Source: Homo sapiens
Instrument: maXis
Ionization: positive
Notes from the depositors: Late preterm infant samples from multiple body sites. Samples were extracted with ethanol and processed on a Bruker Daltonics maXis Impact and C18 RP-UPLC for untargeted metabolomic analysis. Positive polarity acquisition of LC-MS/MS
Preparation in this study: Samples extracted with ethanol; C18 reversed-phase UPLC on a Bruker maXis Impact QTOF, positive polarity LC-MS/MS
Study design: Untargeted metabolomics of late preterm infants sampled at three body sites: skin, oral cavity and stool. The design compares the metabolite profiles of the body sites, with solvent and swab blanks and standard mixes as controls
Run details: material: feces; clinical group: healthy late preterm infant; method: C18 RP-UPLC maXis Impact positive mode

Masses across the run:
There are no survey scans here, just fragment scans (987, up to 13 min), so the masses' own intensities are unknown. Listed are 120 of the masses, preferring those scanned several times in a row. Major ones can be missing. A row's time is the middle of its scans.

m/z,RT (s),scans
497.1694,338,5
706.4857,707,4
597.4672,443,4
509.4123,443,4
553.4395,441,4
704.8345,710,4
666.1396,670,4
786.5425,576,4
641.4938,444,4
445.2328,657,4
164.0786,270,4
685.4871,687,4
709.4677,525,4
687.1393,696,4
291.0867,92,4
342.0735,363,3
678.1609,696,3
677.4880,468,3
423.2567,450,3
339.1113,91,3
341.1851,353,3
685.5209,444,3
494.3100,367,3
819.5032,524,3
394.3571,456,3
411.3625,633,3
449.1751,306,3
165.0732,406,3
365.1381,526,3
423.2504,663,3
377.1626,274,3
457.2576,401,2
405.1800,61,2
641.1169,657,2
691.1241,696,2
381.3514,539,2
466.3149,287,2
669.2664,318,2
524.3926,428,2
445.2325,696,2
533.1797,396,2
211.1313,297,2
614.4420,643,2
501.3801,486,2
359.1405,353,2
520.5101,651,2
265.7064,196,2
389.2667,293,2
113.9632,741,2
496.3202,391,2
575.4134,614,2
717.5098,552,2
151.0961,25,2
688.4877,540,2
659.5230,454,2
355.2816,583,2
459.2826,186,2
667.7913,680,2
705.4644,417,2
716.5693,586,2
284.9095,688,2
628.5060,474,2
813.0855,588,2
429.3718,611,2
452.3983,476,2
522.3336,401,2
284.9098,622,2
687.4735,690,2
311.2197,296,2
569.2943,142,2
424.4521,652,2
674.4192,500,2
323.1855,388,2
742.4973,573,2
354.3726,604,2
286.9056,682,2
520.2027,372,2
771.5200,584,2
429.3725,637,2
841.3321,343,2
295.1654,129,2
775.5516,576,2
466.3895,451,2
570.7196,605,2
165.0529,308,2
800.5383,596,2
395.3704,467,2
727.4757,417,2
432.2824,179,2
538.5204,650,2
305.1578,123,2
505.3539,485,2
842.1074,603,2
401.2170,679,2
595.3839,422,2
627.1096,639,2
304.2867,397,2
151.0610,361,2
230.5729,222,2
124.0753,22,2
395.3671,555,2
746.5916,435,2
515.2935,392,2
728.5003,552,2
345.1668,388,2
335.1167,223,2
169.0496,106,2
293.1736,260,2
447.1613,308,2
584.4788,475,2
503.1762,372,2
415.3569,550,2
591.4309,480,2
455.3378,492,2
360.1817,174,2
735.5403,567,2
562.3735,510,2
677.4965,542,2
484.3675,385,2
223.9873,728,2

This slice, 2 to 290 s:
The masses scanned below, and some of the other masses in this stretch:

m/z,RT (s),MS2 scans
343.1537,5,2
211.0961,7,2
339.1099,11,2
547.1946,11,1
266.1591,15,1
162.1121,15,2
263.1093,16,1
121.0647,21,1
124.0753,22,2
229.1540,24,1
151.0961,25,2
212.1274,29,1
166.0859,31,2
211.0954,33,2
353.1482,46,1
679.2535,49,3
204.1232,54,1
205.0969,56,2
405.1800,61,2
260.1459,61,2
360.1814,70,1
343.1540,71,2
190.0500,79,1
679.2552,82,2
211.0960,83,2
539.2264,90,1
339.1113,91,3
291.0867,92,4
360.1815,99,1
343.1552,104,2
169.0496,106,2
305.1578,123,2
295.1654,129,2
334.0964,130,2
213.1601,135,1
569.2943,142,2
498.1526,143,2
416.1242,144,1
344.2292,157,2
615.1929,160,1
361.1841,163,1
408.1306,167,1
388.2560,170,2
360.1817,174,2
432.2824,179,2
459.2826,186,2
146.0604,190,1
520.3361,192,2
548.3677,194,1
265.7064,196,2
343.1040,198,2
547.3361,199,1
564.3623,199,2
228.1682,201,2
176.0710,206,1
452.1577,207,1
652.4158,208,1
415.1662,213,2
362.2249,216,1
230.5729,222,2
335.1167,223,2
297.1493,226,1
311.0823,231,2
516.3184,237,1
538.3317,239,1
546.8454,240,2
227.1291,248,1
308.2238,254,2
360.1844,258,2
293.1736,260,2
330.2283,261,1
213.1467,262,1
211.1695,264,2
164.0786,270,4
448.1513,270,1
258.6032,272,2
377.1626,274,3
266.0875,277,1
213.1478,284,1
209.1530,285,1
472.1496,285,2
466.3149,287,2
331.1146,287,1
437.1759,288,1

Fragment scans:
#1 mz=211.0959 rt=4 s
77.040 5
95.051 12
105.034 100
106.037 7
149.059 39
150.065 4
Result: Likely 2-(2-Hydroxyethoxy)ethyl benzoate, O=C(OCCOCCO)c1ccccc1 (C11H14O4, [M+H]+).
Chance of each structure for C11H14O4 [M+H]+:
  0.75 2-(2-Hydroxyethoxy)ethyl benzoate, O=C(OCCOCCO)c1ccccc1
  0.25 none of these
Assigned peaks:
  149.059 C9H9O2+ (piece *CCOC(=O)c1ccccc1)
  105.034 C7H5O+ benzoyl
  95.051 C6H7O+ (loss of C5H8O3)
  77.040 C6H5+ phenyl

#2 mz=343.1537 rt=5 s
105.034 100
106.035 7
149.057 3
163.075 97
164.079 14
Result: [M+H]+ of C20H22O5; best candidate, uncertain: Di(propylene glycol) dibenzoate, CC(COCC(C)OC(=O)c1ccccc1)OC(=O)c1ccccc1.
Chance of each structure for C20H22O5 [M+H]+:
  0.61 Di(propylene glycol) dibenzoate, CC(COCC(C)OC(=O)c1ccccc1)OC(=O)c1ccccc1
  0.11 2-(2-benzoyloxypropoxy)propyl benzoate, CC(COC(=O)c1ccccc1)OCC(C)OC(=O)c1ccccc1
  0.10 3-(3-benzoyloxypropoxy)propyl benzoate, O=C(OCCCOCCCOC(=O)c1ccccc1)c1ccccc1
  0.09 2-(1-benzoyloxypropan-2-yloxy)propyl benzoate, CC(COC(=O)c1ccccc1)OC(C)COC(=O)c1ccccc1
  0.09 none of these
Assigned peaks:
  163.075 C10H11O2+ (loss of C10H12O3)
  105.034 C7H5O+

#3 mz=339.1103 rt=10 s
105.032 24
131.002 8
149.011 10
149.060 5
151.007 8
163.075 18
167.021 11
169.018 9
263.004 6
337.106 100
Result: [M+Na]+ of C18H18O5; best candidate, uncertain: Diethylene glycol dibenzoate, O=C(OCCOCCOC(=O)c1ccccc1)c1ccccc1. What was isolated is the M+2 isotope of that ion.

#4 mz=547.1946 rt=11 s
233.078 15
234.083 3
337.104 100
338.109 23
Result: Formula candidates: C24H36O12P+, score 0.11; C26H31N2O11+, score 0.09. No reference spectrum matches.

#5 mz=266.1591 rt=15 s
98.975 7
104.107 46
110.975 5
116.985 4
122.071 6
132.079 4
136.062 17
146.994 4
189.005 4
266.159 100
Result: [M]+ of C11H24NO6; a weak lead is C[N+](C)(C)CCOC1OC(CO)C(O)C(O)C1O or something close to it.
Assigned peaks:
  266.159 C11H24NO6+ precursor
  136.062 C4H10NO4+ (loss of C7H14O2)
  132.079 C9H10N+
  104.107 C5H14NO+ (loss of C6H10O5)

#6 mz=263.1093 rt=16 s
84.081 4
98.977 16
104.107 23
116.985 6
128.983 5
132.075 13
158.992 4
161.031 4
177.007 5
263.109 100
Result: Likely Anserine, Cn1cncc1CC(NC(=O)CCN)C(=O)O (C10H16N4O3, [M+Na]+). Another ion of the same compound would help confirm this.
Assigned peaks:
  263.109 C10H16N4NaO3+ precursor
  161.031 C6H6N2NaO2+ (loss of C4H10N2O)
  132.075 C4H10N3O2+ (loss of C6H6NNaO)
  104.107 C5H14NO+ (loss of C5H2N3NaO2)
  84.081 C5H10N+ (loss of C5H6N3NaO3)

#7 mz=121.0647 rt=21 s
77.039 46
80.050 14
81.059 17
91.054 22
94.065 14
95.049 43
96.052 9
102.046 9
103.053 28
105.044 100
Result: Composition C8H9O+; not identified further. Much of the strong signal is not assigned to this ion.

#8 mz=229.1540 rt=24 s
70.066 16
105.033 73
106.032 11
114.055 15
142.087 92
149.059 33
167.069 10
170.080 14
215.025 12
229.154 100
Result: Composition C11H21N2O3+; not identified further. A better scan would help confirm this.
Assigned peaks:
  229.154 C11H21N2O3+ precursor
  170.080 C8H12NO3+ (loss of C3H9N)
  142.087 C7H12NO2+ (loss of C4H9NO)
  114.055 C5H8NO2+ (loss of C6H13NO)
  105.033 C7H5O+
  70.066 C4H8N+ (loss of C7H13NO3)

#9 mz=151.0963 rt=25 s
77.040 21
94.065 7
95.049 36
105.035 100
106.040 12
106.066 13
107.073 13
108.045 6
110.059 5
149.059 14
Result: Composition C6H15O4+; not identified further. Much of the strong signal is not assigned to this ion.

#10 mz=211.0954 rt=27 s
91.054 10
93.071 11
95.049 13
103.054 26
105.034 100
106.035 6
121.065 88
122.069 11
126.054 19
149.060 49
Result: Ion C11H15O4+, likely [M+H]+ of C11H14O4; structure open. A better scan would help confirm this.
Chance of each structure for C11H14O4 [M+H]+:
  0.19 2-(2-Hydroxyethoxy)ethyl benzoate, O=C(OCCOCCO)c1ccccc1
  0.81 none of these
Assigned peaks:
  149.060 C9H9O2+ (loss of C2H6O2)
  121.065 C8H9O+ (loss of C3H6O3)
  105.034 C7H5O+ (loss of C4H10O3)
  103.054 C8H7+ (loss of C3H8O4)
  95.049 C6H7O+ (loss of C5H8O3)
  93.071 C7H9+ (loss of C4H6O4)
  91.054 C7H7+ (loss of C4H8O4)

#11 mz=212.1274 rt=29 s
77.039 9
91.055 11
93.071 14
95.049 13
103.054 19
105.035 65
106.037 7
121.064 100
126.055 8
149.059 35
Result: Composition C11H18NO3+; not identified further.
Assigned peaks:
  149.059 C9H9O2+
  126.055 C6H8NO2+ (loss of C5H10O)
  121.064 C8H9O+ (loss of C3H9NO2)
  105.035 C7H5O+
  103.054 C8H7+
  95.049 C6H7O+ (loss of C5H11NO2)
  93.071 C7H9+ (loss of C4H9NO3)
  91.055 C7H7+ (loss of C4H11NO3)
  77.039 C6H5+ (loss of C5H13NO3)

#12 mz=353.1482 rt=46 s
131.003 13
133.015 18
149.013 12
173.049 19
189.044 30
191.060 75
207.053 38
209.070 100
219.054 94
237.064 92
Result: Formula candidates: C12H25N4O6S+, score 0.09. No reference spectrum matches.

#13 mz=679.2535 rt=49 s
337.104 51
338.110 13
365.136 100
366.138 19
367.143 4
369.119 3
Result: Formula candidates: C40H39O10+, score 0.15. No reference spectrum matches.

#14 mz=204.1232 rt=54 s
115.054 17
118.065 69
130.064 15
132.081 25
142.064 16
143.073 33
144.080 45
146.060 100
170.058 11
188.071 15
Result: Tentative composition C9H18NO4+. Another ion of the same compound would help confirm this. Much of the strong signal is not assigned to this ion.

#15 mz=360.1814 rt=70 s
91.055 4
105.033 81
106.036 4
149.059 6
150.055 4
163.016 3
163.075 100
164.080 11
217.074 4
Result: [M+NH4]+ of C20H22O5; best candidate, uncertain: Di(propylene glycol) dibenzoate, CC(COCC(C)OC(=O)c1ccccc1)OC(=O)c1ccccc1.
Chance of each structure for C20H22O5 [M+NH4]+:
  0.63 Di(propylene glycol) dibenzoate, CC(COCC(C)OC(=O)c1ccccc1)OC(=O)c1ccccc1
  0.14 2-(2-benzoyloxypropoxy)propyl benzoate, CC(COC(=O)c1ccccc1)OCC(C)OC(=O)c1ccccc1
  0.06 2-(1-benzoyloxypropan-2-yloxy)propyl benzoate, CC(COC(=O)c1ccccc1)OC(C)COC(=O)c1ccccc1
  0.04 3-(3-benzoyloxypropoxy)propyl benzoate, O=C(OCCCOCCCOC(=O)c1ccccc1)c1ccccc1
  0.13 none of these
Assigned peaks:
  163.075 C10H11O2+ (loss of C10H15NO3)
  149.059 C9H9O2+
  105.033 C7H5O+

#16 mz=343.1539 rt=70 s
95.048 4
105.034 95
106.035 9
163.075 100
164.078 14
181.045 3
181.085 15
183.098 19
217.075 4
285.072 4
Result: [M+H]+ of C20H22O5; best candidate, uncertain: Di(propylene glycol) dibenzoate, CC(COCC(C)OC(=O)c1ccccc1)OC(=O)c1ccccc1. Class: Benzene and substituted derivatives.
Chance of each structure for C20H22O5 [M+H]+:
  0.59 Di(propylene glycol) dibenzoate, CC(COCC(C)OC(=O)c1ccccc1)OC(=O)c1ccccc1
  0.11 2-(2-benzoyloxypropoxy)propyl benzoate, CC(COC(=O)c1ccccc1)OCC(C)OC(=O)c1ccccc1
  0.10 3-(3-benzoyloxypropoxy)propyl benzoate, O=C(OCCCOCCCOC(=O)c1ccccc1)c1ccccc1
  0.09 2-(1-benzoyloxypropan-2-yloxy)propyl benzoate, CC(COC(=O)c1ccccc1)OC(C)COC(=O)c1ccccc1
  0.11 none of these
Assigned peaks:
  181.085 C10H13O3+ (loss of C10H10O2)
  163.075 C10H11O2+ (loss of C10H12O3)
  105.034 C7H5O+
  95.048 C6H7O+

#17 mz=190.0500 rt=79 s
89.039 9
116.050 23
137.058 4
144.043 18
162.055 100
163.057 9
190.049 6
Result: Likely Kynurenic acid, O=C(O)c1cc(=O)c2ccccc2[nH]1 (C10H7NO3, [M+H]+).
Chance of each structure for C10H7NO3 [M+H]+:
  0.79 Kynurenic acid, O=C(O)c1cc(=O)c2ccccc2[nH]1
  0.05 8-hydroxy-2-quinolinecarboxylic acid, O=C(O)c1ccc2cccc(O)c2n1
  0.16 none of these
Assigned peaks:
  190.049 C10H8NO3+ precursor
  162.055 C9H8NO2+ (loss of CO)
  144.043 C9H6NO+ (loss of CH2O2)
  116.050 C8H6N+ (loss of C2H2O3)
  89.039 C7H5+ (loss of C3H3NO3)

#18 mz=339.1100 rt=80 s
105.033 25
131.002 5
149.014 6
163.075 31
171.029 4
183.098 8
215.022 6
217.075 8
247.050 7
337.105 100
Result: [M+Na]+ of C18H18O5; best candidate, uncertain: Diethylene glycol dibenzoate, O=C(OCCOCCOC(=O)c1ccccc1)c1ccccc1. What was isolated is the M+2 isotope of that ion.

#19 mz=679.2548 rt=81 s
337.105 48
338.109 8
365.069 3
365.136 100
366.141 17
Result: Formula candidates: C33H43O15+, score 0.13. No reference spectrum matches.

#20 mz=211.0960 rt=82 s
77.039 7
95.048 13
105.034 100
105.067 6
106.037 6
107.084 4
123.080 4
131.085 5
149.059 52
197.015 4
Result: Likely 2-(2-Hydroxyethoxy)ethyl benzoate, O=C(OCCOCCO)c1ccccc1 (C11H14O4, [M+H]+).
Chance of each structure for C11H14O4 [M+H]+:
  0.73 2-(2-Hydroxyethoxy)ethyl benzoate, O=C(OCCOCCO)c1ccccc1
  0.27 none of these
Assigned peaks:
  149.059 C9H9O2+ (piece *CCOC(=O)c1ccccc1)
  131.085 C10H11+ (loss of CH4O4)
  105.034 C7H5O+ benzoyl
  95.048 C6H7O+ (loss of C5H8O3)
  77.039 C6H5+ phenyl

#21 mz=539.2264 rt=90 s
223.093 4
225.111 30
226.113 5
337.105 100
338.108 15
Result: Tentative composition C28H36NaO9+.
Assigned peaks:
  223.093 C10H16NaO4+

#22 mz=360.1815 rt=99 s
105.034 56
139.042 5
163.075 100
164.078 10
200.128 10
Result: [M+NH4]+ of C20H22O5; best candidate, uncertain: Di(propylene glycol) dibenzoate, CC(COCC(C)OC(=O)c1ccccc1)OC(=O)c1ccccc1. Class: Benzene and substituted derivatives.
Chance of each structure for C20H22O5 [M+NH4]+:
  0.63 Di(propylene glycol) dibenzoate, CC(COCC(C)OC(=O)c1ccccc1)OC(=O)c1ccccc1
  0.14 2-(2-benzoyloxypropoxy)propyl benzoate, CC(COC(=O)c1ccccc1)OCC(C)OC(=O)c1ccccc1
  0.06 2-(1-benzoyloxypropan-2-yloxy)propyl benzoate, CC(COC(=O)c1ccccc1)OC(C)COC(=O)c1ccccc1
  0.04 3-(3-benzoyloxypropoxy)propyl benzoate, O=C(OCCCOCCCOC(=O)c1ccccc1)c1ccccc1
  0.13 none of these
Assigned peaks:
  200.128 C10H18NO3+ (loss of C10H8O2)
  163.075 C10H11O2+ (loss of C10H15NO3)
  105.034 C7H5O+

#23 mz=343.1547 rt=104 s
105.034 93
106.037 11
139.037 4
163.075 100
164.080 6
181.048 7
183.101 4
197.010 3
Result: [M+H]+ of C20H22O5; best candidate, uncertain: Di(propylene glycol) dibenzoate, CC(COCC(C)OC(=O)c1ccccc1)OC(=O)c1ccccc1.
Chance of each structure for C20H22O5 [M+H]+:
  0.60 Di(propylene glycol) dibenzoate, CC(COCC(C)OC(=O)c1ccccc1)OC(=O)c1ccccc1
  0.11 2-(2-benzoyloxypropoxy)propyl benzoate, CC(COC(=O)c1ccccc1)OCC(C)OC(=O)c1ccccc1
  0.10 3-(3-benzoyloxypropoxy)propyl benzoate, O=C(OCCCOCCCOC(=O)c1ccccc1)c1ccccc1
  0.09 2-(1-benzoyloxypropan-2-yloxy)propyl benzoate, CC(COC(=O)c1ccccc1)OC(C)COC(=O)c1ccccc1
  0.10 none of these
Assigned peaks:
  183.101 C10H15O3+ (loss of C10H8O2)
  181.048 C9H9O4+ (loss of C11H14O)
  163.075 C10H11O2+ (loss of C10H12O3)
  139.037 C7H7O3+
  105.034 C7H5O+

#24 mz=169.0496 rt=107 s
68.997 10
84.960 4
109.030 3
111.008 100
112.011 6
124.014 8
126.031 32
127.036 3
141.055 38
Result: [M+H]+ of C8H8O4; best candidate, uncertain: 2,6-Dimethoxyquinone, COC1=CC(=O)C=C(OC)C1=O.
Chance of each structure for C8H8O4 [M+H]+:
  0.60 2,6-Dimethoxyquinone, COC1=CC(=O)C=C(OC)C1=O
  0.14 2,5-Dimethoxy-1,4-benzoquinone, COC1=CC(=O)C(OC)=CC1=O
  0.05 4,5-dimethoxycyclohexa-3,5-diene-1,2-dione, COC1=CC(=O)C(=O)C=C1OC
  0.04 3,5-dimethoxycyclohexa-3,5-diene-1,2-dione, COC1=CC(=O)C(=O)C(OC)=C1
  0.17 none of these
Assigned peaks:
  141.055 C7H9O3+ (loss of CO)
  111.008 C5H3O3+ (loss of C3H6O)
  68.997 C3HO2+ (loss of C5H8O2)

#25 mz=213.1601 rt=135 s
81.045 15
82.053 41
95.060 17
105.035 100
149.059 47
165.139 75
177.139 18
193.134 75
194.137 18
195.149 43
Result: Tentative composition C11H21N2O2+.
Assigned peaks:
  195.149 C11H19N2O+ (loss of H2O)
  177.139 C11H17N2+ (loss of 2 H2O)
  165.139 C10H17N2+ (loss of CH4O2)
  105.035 C7H5O+
  95.060 C5H7N2+ (loss of C6H14O2)
  81.045 C4H5N2+ (loss of C7H16O2)

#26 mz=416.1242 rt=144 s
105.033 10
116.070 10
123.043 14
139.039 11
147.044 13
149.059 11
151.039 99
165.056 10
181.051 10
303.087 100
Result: Small ions: 116.070 C5H10NO2+. Formula candidates: C21H19N3NaO5+, score 0.17; C17H22NO11+, score 0.10. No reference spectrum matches.

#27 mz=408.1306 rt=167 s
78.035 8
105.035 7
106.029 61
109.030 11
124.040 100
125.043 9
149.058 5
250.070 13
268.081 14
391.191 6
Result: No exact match. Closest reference: Poliothrysoside, O=C(OCC1OC(Oc2ccc(O)cc2CO)C(O)C(O)C1O)c1ccccc1 ([M+H]+ 407.1337), shifted by +0.9952 (+N -CH). Likely C19H21NO9, observed as [M+H]+. Treat the relationship as a lead only.
Assigned peaks:
  268.081 C12H14NO6+ (loss of C7H8O3)
  250.070 C12H12NO5+ (loss of C7H10O4)
  149.058 C9H9O2+
  124.040 C6H6NO2+
  109.030 C6H5O2+
  106.029 C6H4NO+
  105.035 C7H5O+
  78.035 C5H4N+

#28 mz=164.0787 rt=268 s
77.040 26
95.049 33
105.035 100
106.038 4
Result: Composition C10H11O2+; not identified further. What was isolated is the M+1 isotope of that ion.

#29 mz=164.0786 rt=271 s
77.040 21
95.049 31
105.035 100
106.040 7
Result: Composition C10H11O2+; not identified further. What was isolated is the M+1 isotope of that ion.

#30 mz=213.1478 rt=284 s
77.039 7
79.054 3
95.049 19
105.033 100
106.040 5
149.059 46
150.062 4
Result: Composition C12H21O3+; not identified further. A better scan would help confirm this.
Assigned peaks:
  105.033 C7H5O+
  95.049 C6H7O+ (loss of C6H14O2)
  77.039 C6H5+

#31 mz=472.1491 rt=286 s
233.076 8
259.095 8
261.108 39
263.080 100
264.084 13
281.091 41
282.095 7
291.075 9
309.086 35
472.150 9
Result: Ion C26H22N3O6+, likely [M+H]+ of C26H21N3O6; structure open.
Chance of each structure for C26H21N3O6 [M+H]+:
  0.21 O=C(NC(Cc1ccc(O)cc1)C(=O)O)c1cc2c([nH]c3ccccc32)c(-c2ccc(CO)o2)n1 (in silico)
  0.79 none of these
Assigned peaks:
  472.150 C26H22N3O6+ precursor
  309.086 C17H13N2O4+ (loss of C9H9NO2)
  291.075 C17H11N2O3+ (loss of C9H11NO3)
  281.091 C16H13N2O3+ (loss of C10H9NO3)
  263.080 C16H11N2O2+
  233.076 C8H13N2O6+

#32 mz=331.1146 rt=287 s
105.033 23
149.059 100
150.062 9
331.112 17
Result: Ion C16H20NaO6+, likely [M+Na]+ of C16H20O6; structure open.
Chance of each structure for C16H20O6 [M+Na]+:
  0.09 2-[2-(2-prop-2-enoyloxyethoxy)ethoxy]ethyl benzoate, C=CC(=O)OCCOCCOCCOC(=O)c1ccccc1
  0.08 CCOC(=O)CC1(C2(c3ccccc3)OCCO2)OCCO1
  0.83 none of these
Assigned peaks:
  331.112 C16H20NaO6+ precursor
  149.059 C9H9O2+ (loss of C7H11NaO4)
  105.033 C7H5O+

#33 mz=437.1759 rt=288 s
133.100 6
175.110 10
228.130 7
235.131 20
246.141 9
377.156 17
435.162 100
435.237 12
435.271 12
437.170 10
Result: Ion C20H30NaO9+, likely [M+Na]+ of C20H30O9; structure open.

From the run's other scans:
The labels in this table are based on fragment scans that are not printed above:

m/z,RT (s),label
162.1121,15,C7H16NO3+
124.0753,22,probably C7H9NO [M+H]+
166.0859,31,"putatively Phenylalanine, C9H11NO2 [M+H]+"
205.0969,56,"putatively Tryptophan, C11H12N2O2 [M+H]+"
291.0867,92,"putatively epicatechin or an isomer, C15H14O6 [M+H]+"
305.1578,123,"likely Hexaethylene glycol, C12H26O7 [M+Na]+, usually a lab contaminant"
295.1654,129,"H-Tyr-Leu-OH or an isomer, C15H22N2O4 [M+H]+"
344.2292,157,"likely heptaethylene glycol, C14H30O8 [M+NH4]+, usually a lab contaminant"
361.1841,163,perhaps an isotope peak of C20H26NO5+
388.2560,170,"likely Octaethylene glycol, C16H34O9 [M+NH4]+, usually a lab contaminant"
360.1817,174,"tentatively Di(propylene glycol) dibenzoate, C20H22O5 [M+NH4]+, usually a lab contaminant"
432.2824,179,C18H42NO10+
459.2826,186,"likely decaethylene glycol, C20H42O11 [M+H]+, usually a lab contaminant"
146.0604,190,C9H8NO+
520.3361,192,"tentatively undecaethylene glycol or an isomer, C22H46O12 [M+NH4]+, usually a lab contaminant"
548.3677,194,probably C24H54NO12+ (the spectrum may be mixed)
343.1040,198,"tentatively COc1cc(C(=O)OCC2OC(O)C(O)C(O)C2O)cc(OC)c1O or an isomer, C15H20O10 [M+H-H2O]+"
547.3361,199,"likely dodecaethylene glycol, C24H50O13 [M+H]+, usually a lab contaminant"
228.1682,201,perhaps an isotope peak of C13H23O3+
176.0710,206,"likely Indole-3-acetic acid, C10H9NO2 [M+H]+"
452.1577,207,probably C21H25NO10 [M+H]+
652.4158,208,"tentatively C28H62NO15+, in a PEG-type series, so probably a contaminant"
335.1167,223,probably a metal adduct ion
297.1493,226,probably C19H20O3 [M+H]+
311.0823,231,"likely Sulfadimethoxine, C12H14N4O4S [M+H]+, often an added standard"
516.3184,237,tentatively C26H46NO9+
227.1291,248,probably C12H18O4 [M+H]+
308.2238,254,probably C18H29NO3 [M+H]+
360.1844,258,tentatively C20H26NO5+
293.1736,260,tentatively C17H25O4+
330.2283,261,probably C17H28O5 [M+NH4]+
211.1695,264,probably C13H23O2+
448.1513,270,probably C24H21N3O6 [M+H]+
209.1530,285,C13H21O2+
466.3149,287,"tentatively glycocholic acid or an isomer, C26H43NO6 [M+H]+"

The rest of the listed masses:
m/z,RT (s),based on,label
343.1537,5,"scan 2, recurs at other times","tentatively Di(propylene glycol) dibenzoate, C20H22O5 [M+H]+, usually a lab contaminant (perhaps background, or a peak's tail)"
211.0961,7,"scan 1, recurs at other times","likely 2-(2-Hydroxyethoxy)ethyl benzoate, C11H14O4 [M+H]+, usually a lab contaminant (perhaps background, or a peak's tail)"
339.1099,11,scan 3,perhaps an isotope peak of C18H18NaO5+
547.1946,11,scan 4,unassigned
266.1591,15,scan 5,"tentatively C[N+](C)(C)CCOC1OC(CO)C(O)C(O)C1O or an isomer, C11H24NO6 [M]+"
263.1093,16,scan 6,"likely Anserine, C10H16N4O3 [M+Na]+"
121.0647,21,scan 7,probably C8H9O+ (the spectrum may be mixed)
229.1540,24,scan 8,probably C11H21N2O3+
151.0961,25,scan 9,probably C6H15O4+ (the spectrum may be mixed)
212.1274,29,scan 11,C11H18NO3+
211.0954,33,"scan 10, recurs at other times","probably C11H14O4 [M+H]+ (perhaps background, or a peak's tail)"
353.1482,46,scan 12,unassigned
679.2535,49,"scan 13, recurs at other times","unassigned (perhaps background, or a peak's tail)"
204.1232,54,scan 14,tentatively C9H18NO4+ (the spectrum may be mixed)
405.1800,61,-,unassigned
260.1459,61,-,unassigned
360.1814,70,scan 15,"tentatively Di(propylene glycol) dibenzoate, C20H22O5 [M+NH4]+, usually a lab contaminant"
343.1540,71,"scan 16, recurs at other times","tentatively Di(propylene glycol) dibenzoate, C20H22O5 [M+H]+, usually a lab contaminant (perhaps background, or a peak's tail)"
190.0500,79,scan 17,"likely Kynurenic acid, C10H7NO3 [M+H]+"
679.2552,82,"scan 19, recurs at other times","unassigned (perhaps background, or a peak's tail)"
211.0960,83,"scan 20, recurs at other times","likely 2-(2-Hydroxyethoxy)ethyl benzoate, C11H14O4 [M+H]+, usually a lab contaminant (perhaps background, or a peak's tail)"
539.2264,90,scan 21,tentatively C28H36NaO9+
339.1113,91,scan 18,perhaps an isotope peak of C18H18NaO5+
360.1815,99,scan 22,"tentatively Di(propylene glycol) dibenzoate, C20H22O5 [M+NH4]+, usually a lab contaminant"
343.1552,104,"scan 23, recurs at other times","tentatively Di(propylene glycol) dibenzoate, C20H22O5 [M+H]+, usually a lab contaminant (perhaps background, or a peak's tail)"
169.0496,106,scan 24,"tentatively 2,6-Dimethoxyquinone, C8H8O4 [M+H]+"
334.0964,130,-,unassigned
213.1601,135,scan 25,tentatively C11H21N2O2+
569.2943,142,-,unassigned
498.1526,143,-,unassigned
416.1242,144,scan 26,unassigned
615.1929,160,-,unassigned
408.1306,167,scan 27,probably C19H21NO9 [M+H]+
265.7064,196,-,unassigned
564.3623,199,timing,"probably [M+NH4]+ of the molecule that gives 547.3361 (likely dodecaethylene glycol), usually a lab contaminant"
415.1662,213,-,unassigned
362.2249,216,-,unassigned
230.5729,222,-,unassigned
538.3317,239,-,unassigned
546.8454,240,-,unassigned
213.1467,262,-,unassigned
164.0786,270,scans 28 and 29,perhaps an isotope peak of C10H11O2+
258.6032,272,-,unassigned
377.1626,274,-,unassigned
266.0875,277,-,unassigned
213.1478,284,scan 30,probably C12H21O3+
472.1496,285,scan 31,probably C26H21N3O6 [M+H]+
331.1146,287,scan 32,probably C16H20O6 [M+Na]+
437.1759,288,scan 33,probably C20H30O9 [M+Na]+

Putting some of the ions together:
- At 199 s, 2 masses probably come from one molecule, likely dodecaethylene glycol (C24H50O13), usually a lab contaminant: 547.3361 [M+H]+ and 564.3623 [M+NH4]+.